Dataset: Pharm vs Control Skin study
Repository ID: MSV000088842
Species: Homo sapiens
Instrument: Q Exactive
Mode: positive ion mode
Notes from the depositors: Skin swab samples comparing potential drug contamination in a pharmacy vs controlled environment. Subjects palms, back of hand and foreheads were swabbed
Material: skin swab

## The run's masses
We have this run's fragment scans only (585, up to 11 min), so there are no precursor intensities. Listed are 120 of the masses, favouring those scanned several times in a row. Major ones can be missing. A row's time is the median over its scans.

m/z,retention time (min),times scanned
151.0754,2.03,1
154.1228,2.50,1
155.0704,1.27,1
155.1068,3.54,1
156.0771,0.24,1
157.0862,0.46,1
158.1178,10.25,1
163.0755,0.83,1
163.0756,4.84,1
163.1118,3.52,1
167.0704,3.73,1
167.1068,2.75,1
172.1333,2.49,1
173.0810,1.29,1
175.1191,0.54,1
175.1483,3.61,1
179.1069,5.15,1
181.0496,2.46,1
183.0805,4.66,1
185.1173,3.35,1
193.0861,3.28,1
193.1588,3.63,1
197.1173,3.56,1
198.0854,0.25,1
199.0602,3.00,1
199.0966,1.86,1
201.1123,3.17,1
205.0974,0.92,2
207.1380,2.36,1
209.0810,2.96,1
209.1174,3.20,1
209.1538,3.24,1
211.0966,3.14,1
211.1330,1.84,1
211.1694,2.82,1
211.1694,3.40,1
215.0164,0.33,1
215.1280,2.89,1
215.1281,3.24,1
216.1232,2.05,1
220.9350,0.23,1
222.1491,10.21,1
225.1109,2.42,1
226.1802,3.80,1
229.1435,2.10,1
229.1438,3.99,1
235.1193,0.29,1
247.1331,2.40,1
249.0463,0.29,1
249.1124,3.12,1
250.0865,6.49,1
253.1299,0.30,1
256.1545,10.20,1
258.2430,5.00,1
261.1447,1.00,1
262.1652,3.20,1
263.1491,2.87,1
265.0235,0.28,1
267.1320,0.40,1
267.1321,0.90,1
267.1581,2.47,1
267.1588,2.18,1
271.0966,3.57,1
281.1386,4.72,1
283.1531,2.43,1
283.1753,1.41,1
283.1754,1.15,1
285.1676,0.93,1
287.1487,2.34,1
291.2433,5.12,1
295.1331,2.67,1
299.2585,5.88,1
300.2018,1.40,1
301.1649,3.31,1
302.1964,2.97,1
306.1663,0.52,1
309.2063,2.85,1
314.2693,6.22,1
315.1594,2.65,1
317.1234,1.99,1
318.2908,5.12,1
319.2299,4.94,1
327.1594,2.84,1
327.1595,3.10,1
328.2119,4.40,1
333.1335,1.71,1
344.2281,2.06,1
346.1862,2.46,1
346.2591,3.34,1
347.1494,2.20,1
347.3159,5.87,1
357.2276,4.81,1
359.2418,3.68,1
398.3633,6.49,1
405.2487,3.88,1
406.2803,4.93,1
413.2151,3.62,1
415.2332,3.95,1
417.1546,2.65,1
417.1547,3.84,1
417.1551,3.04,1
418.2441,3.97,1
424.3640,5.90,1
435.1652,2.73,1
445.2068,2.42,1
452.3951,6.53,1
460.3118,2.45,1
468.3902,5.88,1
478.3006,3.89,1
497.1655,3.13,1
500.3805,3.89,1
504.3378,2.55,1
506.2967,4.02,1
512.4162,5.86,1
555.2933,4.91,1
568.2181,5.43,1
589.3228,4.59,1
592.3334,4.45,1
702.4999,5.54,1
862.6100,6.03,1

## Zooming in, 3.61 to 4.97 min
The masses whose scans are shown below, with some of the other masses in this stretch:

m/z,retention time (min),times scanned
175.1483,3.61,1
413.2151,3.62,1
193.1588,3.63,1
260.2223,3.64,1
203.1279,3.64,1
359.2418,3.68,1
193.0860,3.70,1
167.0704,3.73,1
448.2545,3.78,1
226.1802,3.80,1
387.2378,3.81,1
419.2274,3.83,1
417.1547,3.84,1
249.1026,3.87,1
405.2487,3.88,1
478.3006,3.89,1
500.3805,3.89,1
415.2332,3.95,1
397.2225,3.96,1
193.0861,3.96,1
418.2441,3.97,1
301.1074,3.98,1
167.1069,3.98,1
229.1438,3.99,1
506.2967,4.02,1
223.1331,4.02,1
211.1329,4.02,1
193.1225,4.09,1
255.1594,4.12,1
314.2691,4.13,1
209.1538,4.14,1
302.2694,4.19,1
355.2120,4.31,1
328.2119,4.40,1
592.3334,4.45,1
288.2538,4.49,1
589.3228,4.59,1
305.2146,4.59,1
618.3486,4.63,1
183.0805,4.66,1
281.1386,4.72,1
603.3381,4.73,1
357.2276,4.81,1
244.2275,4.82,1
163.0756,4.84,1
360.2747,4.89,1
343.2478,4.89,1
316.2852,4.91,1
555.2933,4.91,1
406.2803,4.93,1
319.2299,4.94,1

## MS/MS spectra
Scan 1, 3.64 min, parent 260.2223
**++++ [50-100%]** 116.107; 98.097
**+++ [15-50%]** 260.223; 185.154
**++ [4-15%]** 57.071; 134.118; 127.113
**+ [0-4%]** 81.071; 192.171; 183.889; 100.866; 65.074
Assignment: [M+H]+ of C14H29NO3; best candidate, uncertain: N,N-bis(2-hydroxypropyl)octanamide, CCCCCCCC(=O)N(CC(C)O)CC(C)O. Likely class: Fatty Acyls.
Chance of each structure for C14H29NO3 [M+H]+: N,N-bis(2-hydroxypropyl)octanamide, CCCCCCCC(=O)N(CC(C)O)CC(C)O (0.61); something else (0.39)
Peak formulas, by exact mass: 57.071 C4H9+; 98.097 C6H12N+ (loss of C8H18O3); 116.107 C6H14NO+ (loss of C8H16O2); 127.113 C8H15O+ (loss of C6H15NO2); 134.118 C6H16NO2+ (loss of C8H14O); 185.154 C11H21O2+ (loss of C3H9NO); 260.223 C14H30NO3+ (precursor)

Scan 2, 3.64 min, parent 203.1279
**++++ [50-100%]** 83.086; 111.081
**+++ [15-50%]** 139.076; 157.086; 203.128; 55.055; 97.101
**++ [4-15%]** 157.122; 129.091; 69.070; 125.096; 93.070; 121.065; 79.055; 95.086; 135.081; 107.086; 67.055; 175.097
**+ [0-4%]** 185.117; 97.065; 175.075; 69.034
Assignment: [M+H]+ of C10H18O4; best candidate, uncertain: 8-ethoxy-8-oxooctanoic acid, CCOC(=O)CCCCCCC(=O)O.
Chance of each structure for C10H18O4 [M+H]+: 8-ethoxy-8-oxooctanoic acid, CCOC(=O)CCCCCCC(=O)O (0.69); Sebacic acid, O=C(O)CCCCCCCCC(=O)O (0.04); something else (0.27)
Peak formulas, by exact mass: 55.055 C4H7+ (loss of C6H12O4); 67.055 C5H7+ (loss of C5H12O4); 69.070 C5H9+ (loss of C5H10O4); 79.055 C6H7+; 83.086 C6H11+ (loss of C4H8O4); 93.070 C7H9+; 95.086 C7H11+ (loss of C3H8O4); 97.101 C7H13+ (loss of C3H6O4); 107.086 C8H11+; 111.081 C7H11O+ (loss of C3H8O3); 121.065 C8H9O+; 125.096 C8H13O+ (loss of C2H6O3); 129.091 C7H13O2+ (loss of C3H6O2); 135.081 C9H11O+; 139.076 C8H11O2+; 157.086 C8H13O3+ (loss of C2H6O); 157.122 C9H17O2+ (loss of CH2O2); 175.097 C8H15O4+ (loss of C2H4); 203.128 C10H19O4+ (precursor)

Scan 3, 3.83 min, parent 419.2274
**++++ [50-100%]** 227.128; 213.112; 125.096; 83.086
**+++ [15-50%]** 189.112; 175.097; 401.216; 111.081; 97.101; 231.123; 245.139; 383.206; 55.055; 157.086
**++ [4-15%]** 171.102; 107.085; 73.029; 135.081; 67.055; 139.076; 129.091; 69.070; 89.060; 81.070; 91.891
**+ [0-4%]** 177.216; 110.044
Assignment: Ion formula probably C20H35O9+.
Peak formulas, by exact mass: 55.055 C4H7+; 67.055 C5H7+; 69.070 C5H9+; 73.029 C3H5O2+; 81.070 C6H9+; 83.086 C6H11+; 89.060 C4H9O2+; 97.101 C7H13+; 107.085 C8H11+; 111.081 C7H11O+; 125.096 C8H13O+; 129.091 C7H13O2+; 135.081 C9H11O+; 139.076 C8H11O2+; 157.086 C8H13O3+; 171.102 C9H15O3+; 175.097 C8H15O4+; 189.112 C9H17O4+; 213.112 C11H17O4+; 227.128 C12H19O4+ (loss of C8H16O5); 231.123 C11H19O5+ (loss of C9H16O4); 245.139 C12H21O5+ (loss of C8H14O4)

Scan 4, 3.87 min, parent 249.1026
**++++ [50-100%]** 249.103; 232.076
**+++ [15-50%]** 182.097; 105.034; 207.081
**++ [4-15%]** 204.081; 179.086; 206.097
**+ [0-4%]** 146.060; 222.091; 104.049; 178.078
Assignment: [M+H]+ of C16H12N2O; best candidate, uncertain: 2-cyano-3,3-diphenylprop-2-enamide, N#CC(C(N)=O)=C(c1ccccc1)c1ccccc1.
Chance of each structure for C16H12N2O [M+H]+: 2-cyano-3,3-diphenylprop-2-enamide, N#CC(C(N)=O)=C(c1ccccc1)c1ccccc1 (0.52); 5-imino-3,4-diphenylpyrrol-2-one, N=C1NC(=O)C(c2ccccc2)=C1c1ccccc1 (0.03); something else (0.45)
Peak formulas, by exact mass: 105.034 C7H5O+ (loss of C9H8N2); 179.086 C14H11+ (loss of C2H2N2O); 182.097 C13H12N+ (loss of C3HNO); 204.081 C15H10N+ (loss of CH3NO); 206.097 C15H12N+ (loss of HNCO); 207.081 C15H11O+ (loss of CH2N2); 232.076 C16H10NO+ (loss of NH3); 249.103 C16H13N2O+ (precursor)

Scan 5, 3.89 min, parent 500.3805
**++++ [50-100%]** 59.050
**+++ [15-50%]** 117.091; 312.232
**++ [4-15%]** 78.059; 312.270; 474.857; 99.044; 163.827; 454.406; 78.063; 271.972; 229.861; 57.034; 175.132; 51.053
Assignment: [M+NH4]+ of C24H50O9; best candidate, uncertain: PPG (8), CC(O)COC(C)COC(C)COC(C)COC(C)COC(C)COC(C)COC(C)CO. This scan alone may not settle the call.
Chance of each structure for C24H50O9 [M+NH4]+: PPG (8), CC(O)COC(C)COC(C)COC(C)COC(C)COC(C)COC(C)COC(C)CO (0.66); CC(O)COC(C)COC(C)COC(C)COCC(C)OCC(C)OCC(C)OCC(C)O (0.05); something else (0.29)
Peak formulas, by exact mass: 57.034 C3H5O+; 59.050 C3H7O+; 99.044 C5H7O2+; 117.091 C6H13O2+

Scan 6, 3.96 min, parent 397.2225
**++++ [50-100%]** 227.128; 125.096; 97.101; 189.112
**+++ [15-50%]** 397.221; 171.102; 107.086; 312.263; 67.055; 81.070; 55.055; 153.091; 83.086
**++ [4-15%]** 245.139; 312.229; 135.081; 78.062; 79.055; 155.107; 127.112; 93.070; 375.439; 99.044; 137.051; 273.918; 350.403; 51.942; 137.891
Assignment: Ion formula probably C21H33O7+. Another ion of the same compound would help confirm this.
Peak formulas, by exact mass: 55.055 C4H7+; 67.055 C5H7+; 79.055 C6H7+; 81.070 C6H9+; 83.086 C6H11+; 93.070 C7H9+; 97.101 C7H13+; 99.044 C5H7O2+; 107.086 C8H11+; 125.096 C8H13O+; 127.112 C8H15O+; 135.081 C9H11O+; 153.091 C9H13O2+; 155.107 C9H15O2+; 171.102 C9H15O3+; 189.112 C9H17O4+; 227.128 C12H19O4+ (loss of C9H14O3); 245.139 C12H21O5+ (loss of C9H12O2); 397.221 C21H33O7+ (precursor)

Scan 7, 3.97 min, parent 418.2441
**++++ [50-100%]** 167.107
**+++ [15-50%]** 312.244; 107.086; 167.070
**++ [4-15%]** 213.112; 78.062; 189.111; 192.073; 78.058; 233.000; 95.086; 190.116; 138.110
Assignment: Ion formula probably C20H36NO8+.
Peak formulas, by exact mass: 95.086 C7H11+; 107.086 C8H11+; 167.070 C9H11O3+; 167.107 C10H15O2+; 213.112 C11H17O4+

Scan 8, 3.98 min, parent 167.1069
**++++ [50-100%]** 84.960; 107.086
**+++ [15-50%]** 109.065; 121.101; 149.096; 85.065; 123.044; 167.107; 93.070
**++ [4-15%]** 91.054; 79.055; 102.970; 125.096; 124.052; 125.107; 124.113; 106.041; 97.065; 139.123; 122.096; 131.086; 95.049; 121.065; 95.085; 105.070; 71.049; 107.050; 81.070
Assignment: The ion is C10H15O2+.
Peak formulas, by exact mass: 71.049 C4H7O+ (loss of C6H8O); 79.055 C6H7+ (loss of C4H8O2); 81.070 C6H9+ (loss of C4H6O2); 85.065 C5H9O+ (loss of C5H6O); 91.054 C7H7+ (loss of C3H8O2); 93.070 C7H9+ (loss of C3H6O2); 95.049 C6H7O+ (loss of C4H8O); 95.085 C7H11+ (loss of C3H4O2); 97.065 C6H9O+ (loss of C4H6O); 105.070 C8H9+ (loss of C2H6O2); 106.041 C7H6O+•; 107.050 C7H7O+ (loss of C3H8O); 107.086 C8H11+ (loss of C2H4O2); 109.065 C7H9O+ (loss of C3H6O); 121.065 C8H9O+ (loss of C2H6O); 121.101 C9H13+ (loss of CH2O2); 123.044 C7H7O2+ (loss of C3H8); 124.052 C7H8O2+•; 125.096 C8H13O+ (loss of C2H2O); 131.086 C10H11+ (loss of 2 H2O); 149.096 C10H13O+ (loss of H2O); 167.107 C10H15O2+ (precursor)

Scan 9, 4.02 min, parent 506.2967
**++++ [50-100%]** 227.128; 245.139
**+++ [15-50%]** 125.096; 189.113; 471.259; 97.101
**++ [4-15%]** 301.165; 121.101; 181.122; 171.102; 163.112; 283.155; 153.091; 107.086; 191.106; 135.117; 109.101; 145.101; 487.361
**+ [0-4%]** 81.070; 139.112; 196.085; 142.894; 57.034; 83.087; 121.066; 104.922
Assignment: Ion formula probably C24H44NO10+.
Peak formulas, by exact mass: 97.101 C7H13+; 107.086 C8H11+; 109.101 C8H13+; 121.101 C9H13+; 125.096 C8H13O+; 135.117 C10H15+; 145.101 C11H13+; 153.091 C9H13O2+; 163.112 C11H15O+; 171.102 C9H15O3+; 181.122 C11H17O2+; 189.113 C9H17O4+; 191.106 C12H15O2+; 227.128 C12H19O4+; 245.139 C12H21O5+; 283.155 C15H23O5+; 301.165 C15H25O6+; 471.259 C24H39O9+ (loss of H2O + NH3)

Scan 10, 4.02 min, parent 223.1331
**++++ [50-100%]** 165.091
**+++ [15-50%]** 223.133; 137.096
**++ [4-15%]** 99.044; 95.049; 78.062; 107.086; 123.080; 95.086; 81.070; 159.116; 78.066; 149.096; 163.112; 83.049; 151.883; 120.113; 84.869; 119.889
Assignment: Likely formula C13H18O3 ([M+H]+, ion C13H19O3+).
Chance of each structure for C13H18O3 [M+H]+: 2,5,7,8-tetramethyl-3,4-dihydrochromene-2,6-diol, Cc1c(C)c2c(c(C)c1O)CCC(C)(O)O2 (0.10); something else (0.90)
Peak formulas, by exact mass: 81.070 C6H9+ (loss of C7H10O3); 83.049 C5H7O+ (loss of C8H12O2); 95.049 C6H7O+ (loss of C7H12O2); 95.086 C7H11+ (loss of C6H8O3); 99.044 C5H7O2+ (loss of C8H12O); 107.086 C8H11+ (loss of C5H8O3); 123.080 C8H11O+ (loss of C5H8O2); 137.096 C9H13O+ (loss of C4H6O2); 149.096 C10H13O+ (loss of C3H6O2); 159.116 C12H15+ (loss of CH2O2 + H2O); 163.112 C11H15O+ (loss of C2H4O2); 165.091 C10H13O2+ (loss of C3H6O); 223.133 C13H19O3+ (precursor)

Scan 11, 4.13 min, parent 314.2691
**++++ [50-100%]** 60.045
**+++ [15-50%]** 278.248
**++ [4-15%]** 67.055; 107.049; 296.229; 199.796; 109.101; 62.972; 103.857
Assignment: Likely formula C18H35NO3 ([M+H]+, ion C18H36NO3+).
Chance of each structure for C18H35NO3 [M+H]+: Prosopinine, CCC(=O)CCCCCCCCCC1CCC(O)C(CO)N1 (0.09); 12-[5-hydroxy-6-(hydroxymethyl)piperidin-2-yl]dodecan-2-one, CC(=O)CCCCCCCCCCC1CCC(O)C(CO)N1 (0.07); 12-[5-hydroxy-6-(hydroxymethyl)piperidin-2-yl]dodecan-6-one, CCCCCC(=O)CCCCCCC1CCC(O)C(CO)N1 (0.05); something else (0.79)
Peak formulas, by exact mass: 60.045 C2H6NO+; 67.055 C5H7+; 107.049 C7H7O+; 109.101 C8H13+; 278.248 C18H32NO+ (loss of 2 H2O)

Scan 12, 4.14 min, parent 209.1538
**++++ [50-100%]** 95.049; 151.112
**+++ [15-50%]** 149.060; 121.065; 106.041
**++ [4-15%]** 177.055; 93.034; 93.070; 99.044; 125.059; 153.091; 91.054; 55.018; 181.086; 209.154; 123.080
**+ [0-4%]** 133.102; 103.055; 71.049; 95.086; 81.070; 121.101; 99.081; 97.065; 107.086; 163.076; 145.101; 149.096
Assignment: Likely formula C13H20O2 ([M+H]+, ion C13H21O2+).
Peak formulas, by exact mass: 55.018 C3H3O+ (loss of C10H18O); 91.054 C7H7+ (loss of C6H14O2); 93.034 C6H5O+ (loss of C7H16O); 93.070 C7H9+ (loss of C6H12O2); 95.049 C6H7O+ (loss of C7H14O); 99.044 C5H7O2+ (loss of C8H14); 106.041 C7H6O+•; 121.065 C8H9O+ (loss of C5H12O); 123.080 C8H11O+ (loss of C5H10O); 125.059 C7H9O2+ (loss of C6H12); 151.112 C10H15O+ (loss of C3H6O); 153.091 C9H13O2+ (loss of C4H8); 209.154 C13H21O2+ (precursor)

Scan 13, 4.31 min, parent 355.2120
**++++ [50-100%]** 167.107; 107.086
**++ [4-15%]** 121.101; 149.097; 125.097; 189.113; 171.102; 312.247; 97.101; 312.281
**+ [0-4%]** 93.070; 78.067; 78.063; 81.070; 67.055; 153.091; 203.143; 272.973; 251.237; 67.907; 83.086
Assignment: Likely formula C19H30O6 ([M+H]+, ion C19H31O6+).
Peak formulas, by exact mass: 97.101 C7H13+; 107.086 C8H11+; 121.101 C9H13+; 125.097 C8H13O+; 149.097 C10H13O+; 167.107 C10H15O2+ (loss of C9H16O4); 171.102 C9H15O3+ (loss of C10H16O3); 189.113 C9H17O4+ (loss of C10H14O2)

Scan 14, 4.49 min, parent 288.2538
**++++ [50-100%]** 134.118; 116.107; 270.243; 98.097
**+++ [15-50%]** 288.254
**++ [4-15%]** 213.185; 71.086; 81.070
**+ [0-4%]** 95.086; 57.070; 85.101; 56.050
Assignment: [M+H]+ of C16H33NO3; best candidate, uncertain: N,N-bis(2-hydroxypropyl)decanamide, CCCCCCCCCC(=O)N(CC(C)O)CC(C)O. Likely class: Fatty Acyls.
Chance of each structure for C16H33NO3 [M+H]+: N,N-bis(2-hydroxypropyl)decanamide, CCCCCCCCCC(=O)N(CC(C)O)CC(C)O (0.55); something else (0.45)
Peak formulas, by exact mass: 71.086 C5H11+; 81.070 C6H9+; 98.097 C6H12N+ (loss of C10H22O3); 116.107 C6H14NO+ (loss of C10H20O2); 134.118 C6H16NO2+ (loss of C10H18O); 213.185 C13H25O2+ (loss of C3H9NO); 270.243 C16H32NO2+ (loss of H2O); 288.254 C16H34NO3+ (precursor)

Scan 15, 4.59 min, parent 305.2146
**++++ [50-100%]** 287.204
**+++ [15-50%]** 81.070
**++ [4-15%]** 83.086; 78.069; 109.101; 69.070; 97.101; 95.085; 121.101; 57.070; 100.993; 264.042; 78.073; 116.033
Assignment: Ion formula probably C16H33O3S+.
Peak formulas, by exact mass: 57.070 C4H9+; 69.070 C5H9+; 81.070 C6H9+; 83.086 C6H11+; 95.085 C7H11+; 97.101 C7H13+; 109.101 C8H13+; 121.101 C9H13+; 287.204 C16H31O2S+ (loss of H2O)

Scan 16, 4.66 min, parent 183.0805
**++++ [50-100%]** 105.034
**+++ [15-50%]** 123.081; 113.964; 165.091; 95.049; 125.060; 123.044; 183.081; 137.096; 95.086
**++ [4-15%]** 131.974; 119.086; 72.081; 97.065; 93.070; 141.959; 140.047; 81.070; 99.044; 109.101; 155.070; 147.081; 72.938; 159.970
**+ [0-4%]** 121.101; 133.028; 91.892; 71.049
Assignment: Likely Benzophenone, O=C(c1ccccc1)c1ccccc1 (C13H10O, [M+H]+).

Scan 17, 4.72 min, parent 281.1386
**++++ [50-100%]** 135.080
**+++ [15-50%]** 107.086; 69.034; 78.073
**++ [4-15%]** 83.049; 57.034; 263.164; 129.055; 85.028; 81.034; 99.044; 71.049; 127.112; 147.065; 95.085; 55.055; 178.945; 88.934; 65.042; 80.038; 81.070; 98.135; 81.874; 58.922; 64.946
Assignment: The ion is C15H21O5+.
Chance of each structure for C15H22O6 [M+H-H2O]+: Cc1ccc(C2OC(CO)C(O)C(C(O)CO)O2)cc1C (0.27); Cc1ccc(C2OCC(O)C(C(O)C(O)CO)O2)cc1C (0.09); Cc1ccc(C2OCC(O)C(C(O)C(O)CO)O2)c(C)c1 (0.07); something else (0.57)
Peak formulas, by exact mass: 55.055 C4H7+; 57.034 C3H5O+; 69.034 C4H5O+; 71.049 C4H7O+; 81.034 C5H5O+; 81.070 C6H9+; 83.049 C5H7O+ (loss of C10H14O4); 85.028 C4H5O2+ (loss of C11H16O3); 95.085 C7H11+ (loss of C8H10O5); 99.044 C5H7O2+ (loss of C10H14O3); 107.086 C8H11+ (loss of C7H10O5); 127.112 C8H15O+ (loss of C7H6O4); 129.055 C6H9O3+ (loss of C9H12O2); 135.080 C9H11O+ (loss of C6H10O4); 147.065 C6H11O4+ (loss of C9H10O)

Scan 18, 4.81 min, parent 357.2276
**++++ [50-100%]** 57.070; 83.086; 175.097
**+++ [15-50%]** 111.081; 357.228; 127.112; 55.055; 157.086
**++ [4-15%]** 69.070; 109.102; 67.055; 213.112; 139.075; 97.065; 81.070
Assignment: Ion formula probably C19H33O6+.
Peak formulas, by exact mass: 55.055 C4H7+; 57.070 C4H9+; 67.055 C5H7+; 69.070 C5H9+; 81.070 C6H9+; 83.086 C6H11+; 97.065 C6H9O+; 109.102 C8H13+; 111.081 C7H11O+; 127.112 C8H15O+; 139.075 C8H11O2+; 157.086 C8H13O3+; 175.097 C8H15O4+ (loss of C11H18O2); 213.112 C11H17O4+ (loss of C8H16O2); 357.228 C19H33O6+ (precursor)

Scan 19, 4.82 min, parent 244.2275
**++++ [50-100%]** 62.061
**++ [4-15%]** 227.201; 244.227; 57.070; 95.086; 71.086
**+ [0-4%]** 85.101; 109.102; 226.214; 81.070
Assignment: C14H29NO2, seen as [M+H]+. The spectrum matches N-lauroylethanolamine, CCCCCCCCCCCC(=O)NCCO (MSI level 2). In shorthand, NAE 12:0. Chain, branch and double-bond positions are not determined. (Organic nitrogen compounds > Organonitrogen compounds).
Peak formulas, by exact mass: 57.070 C4H9+ (loss of C10H21NO2); 62.061 C2H8NO+ (loss of C12H22O); 71.086 C5H11+ (loss of C9H19NO2); 81.070 C6H9+; 95.086 C7H11+; 109.102 C8H13+; 227.201 C14H27O2+ (loss of NH3); 244.227 C14H30NO2+ (precursor)

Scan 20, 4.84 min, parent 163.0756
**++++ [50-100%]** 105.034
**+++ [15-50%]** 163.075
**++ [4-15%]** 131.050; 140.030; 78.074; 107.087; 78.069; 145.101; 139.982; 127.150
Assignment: The ion is C10H11O2+. May be an in-source fragment.
Peak formulas, by exact mass: 105.034 C7H5O+ (loss of C3H6O); 107.087 C8H11+ (loss of C2O2); 131.050 C9H7O+ (loss of CH4O); 163.075 C10H11O2+ (precursor)

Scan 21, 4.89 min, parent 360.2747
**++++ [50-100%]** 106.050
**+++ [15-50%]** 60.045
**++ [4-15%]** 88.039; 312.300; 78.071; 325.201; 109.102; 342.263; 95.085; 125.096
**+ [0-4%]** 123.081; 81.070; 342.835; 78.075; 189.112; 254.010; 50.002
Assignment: Likely formula C19H37NO5 ([M+H]+, ion C19H38NO5+). Likely class: Carboxylic acids and derivatives.
Chance of each structure for C19H37NO5 [M+H]+: O=C(CCCCCCCCCCCCCCCO)NC(CO)C(=O)O (in silico) (0.10); 3-hydroxyhexadecanoyl serine, CCCCCCCCCCCCCC(O)CC(=O)NC(CO)C(=O)O (in silico) (0.04); something else (0.86)
Peak formulas, by exact mass: 60.045 C2H6NO+; 88.039 C3H6NO2+; 95.085 C7H11+; 106.050 C3H8NO3+; 109.102 C8H13+; 125.096 C8H13O+; 342.263 C19H36NO4+ (loss of H2O)

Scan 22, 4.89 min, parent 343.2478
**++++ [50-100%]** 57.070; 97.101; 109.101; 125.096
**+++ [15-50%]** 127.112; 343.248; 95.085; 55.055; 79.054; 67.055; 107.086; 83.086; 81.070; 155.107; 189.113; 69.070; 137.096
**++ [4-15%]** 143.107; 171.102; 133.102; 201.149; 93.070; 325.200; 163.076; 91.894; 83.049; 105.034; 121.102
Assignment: The ion is C19H35O5+.
Peak formulas, by exact mass: 55.055 C4H7+; 57.070 C4H9+; 67.055 C5H7+; 69.070 C5H9+; 79.054 C6H7+; 81.070 C6H9+; 83.049 C5H7O+; 83.086 C6H11+; 93.070 C7H9+; 95.085 C7H11+; 97.101 C7H13+; 105.034 C7H5O+; 107.086 C8H11+; 109.101 C8H13+; 121.102 C9H13+; 125.096 C8H13O+; 127.112 C8H15O+; 133.102 C10H13+; 137.096 C9H13O+; 143.107 C8H15O2+; 155.107 C9H15O2+ (loss of C10H20O3); 163.076 C10H11O2+; 171.102 C9H15O3+ (loss of C10H20O2); 189.113 C9H17O4+ (loss of C10H18O); 201.149 C11H21O3+ (loss of C8H14O2); 343.248 C19H35O5+ (precursor)

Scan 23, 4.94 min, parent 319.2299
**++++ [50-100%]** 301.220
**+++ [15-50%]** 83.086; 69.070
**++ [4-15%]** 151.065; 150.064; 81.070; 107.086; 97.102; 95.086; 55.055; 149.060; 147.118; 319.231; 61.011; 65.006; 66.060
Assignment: Ion formula probably C20H31O3+.

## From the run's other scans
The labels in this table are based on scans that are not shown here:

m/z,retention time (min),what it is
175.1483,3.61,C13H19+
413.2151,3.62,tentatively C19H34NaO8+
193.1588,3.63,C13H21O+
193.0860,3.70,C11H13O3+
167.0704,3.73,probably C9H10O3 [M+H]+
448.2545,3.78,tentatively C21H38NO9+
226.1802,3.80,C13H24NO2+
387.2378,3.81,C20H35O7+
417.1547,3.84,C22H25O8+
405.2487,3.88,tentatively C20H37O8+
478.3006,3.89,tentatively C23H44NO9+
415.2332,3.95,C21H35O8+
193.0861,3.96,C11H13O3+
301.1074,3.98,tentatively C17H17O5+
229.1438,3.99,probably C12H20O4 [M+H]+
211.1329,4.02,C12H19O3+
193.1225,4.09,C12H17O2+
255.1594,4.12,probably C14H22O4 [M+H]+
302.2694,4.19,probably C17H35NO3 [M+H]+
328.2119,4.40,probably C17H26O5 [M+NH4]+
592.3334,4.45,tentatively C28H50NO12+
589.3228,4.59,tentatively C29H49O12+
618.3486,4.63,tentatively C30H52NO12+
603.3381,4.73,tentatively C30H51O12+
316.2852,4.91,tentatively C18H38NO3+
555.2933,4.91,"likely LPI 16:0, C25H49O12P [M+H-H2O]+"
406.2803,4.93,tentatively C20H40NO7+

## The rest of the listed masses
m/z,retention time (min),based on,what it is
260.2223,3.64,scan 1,"tentatively N,N-bis(2-hydroxypropyl)octanamide, C14H29NO3 [M+H]+, usually a lab contaminant"
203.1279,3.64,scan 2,"tentatively 8-ethoxy-8-oxooctanoic acid, C10H18O4 [M+H]+"
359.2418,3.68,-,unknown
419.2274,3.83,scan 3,tentatively C20H35O9+
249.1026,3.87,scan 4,"tentatively 2-cyano-3,3-diphenylprop-2-enamide, C16H12N2O [M+H]+"
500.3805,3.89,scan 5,"tentatively PPG (8), C24H50O9 [M+NH4]+, usually a lab contaminant"
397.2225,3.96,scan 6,tentatively C21H33O7+
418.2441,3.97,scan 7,tentatively C20H36NO8+
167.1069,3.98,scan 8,C10H15O2+
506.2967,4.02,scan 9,tentatively C24H44NO10+
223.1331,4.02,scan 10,probably C13H18O3 [M+H]+
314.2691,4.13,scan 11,probably C18H35NO3 [M+H]+
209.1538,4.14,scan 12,probably C13H20O2 [M+H]+
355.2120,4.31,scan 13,probably C19H30O6 [M+H]+
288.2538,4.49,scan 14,"tentatively N,N-bis(2-hydroxypropyl)decanamide, C16H33NO3 [M+H]+, usually a lab contaminant"
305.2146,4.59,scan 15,tentatively C16H33O3S+
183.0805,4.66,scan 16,"likely Benzophenone, C13H10O [M+H]+, usually a lab contaminant"
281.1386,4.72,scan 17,C15H21O5+
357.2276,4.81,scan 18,tentatively C19H33O6+
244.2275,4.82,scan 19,"putatively N-lauroylethanolamine or an isomer, C14H29NO2 [M+H]+"
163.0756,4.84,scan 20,C10H11O2+
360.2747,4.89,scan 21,probably C19H37NO5 [M+H]+
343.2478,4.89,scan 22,C19H35O5+
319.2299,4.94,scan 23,tentatively C20H31O3+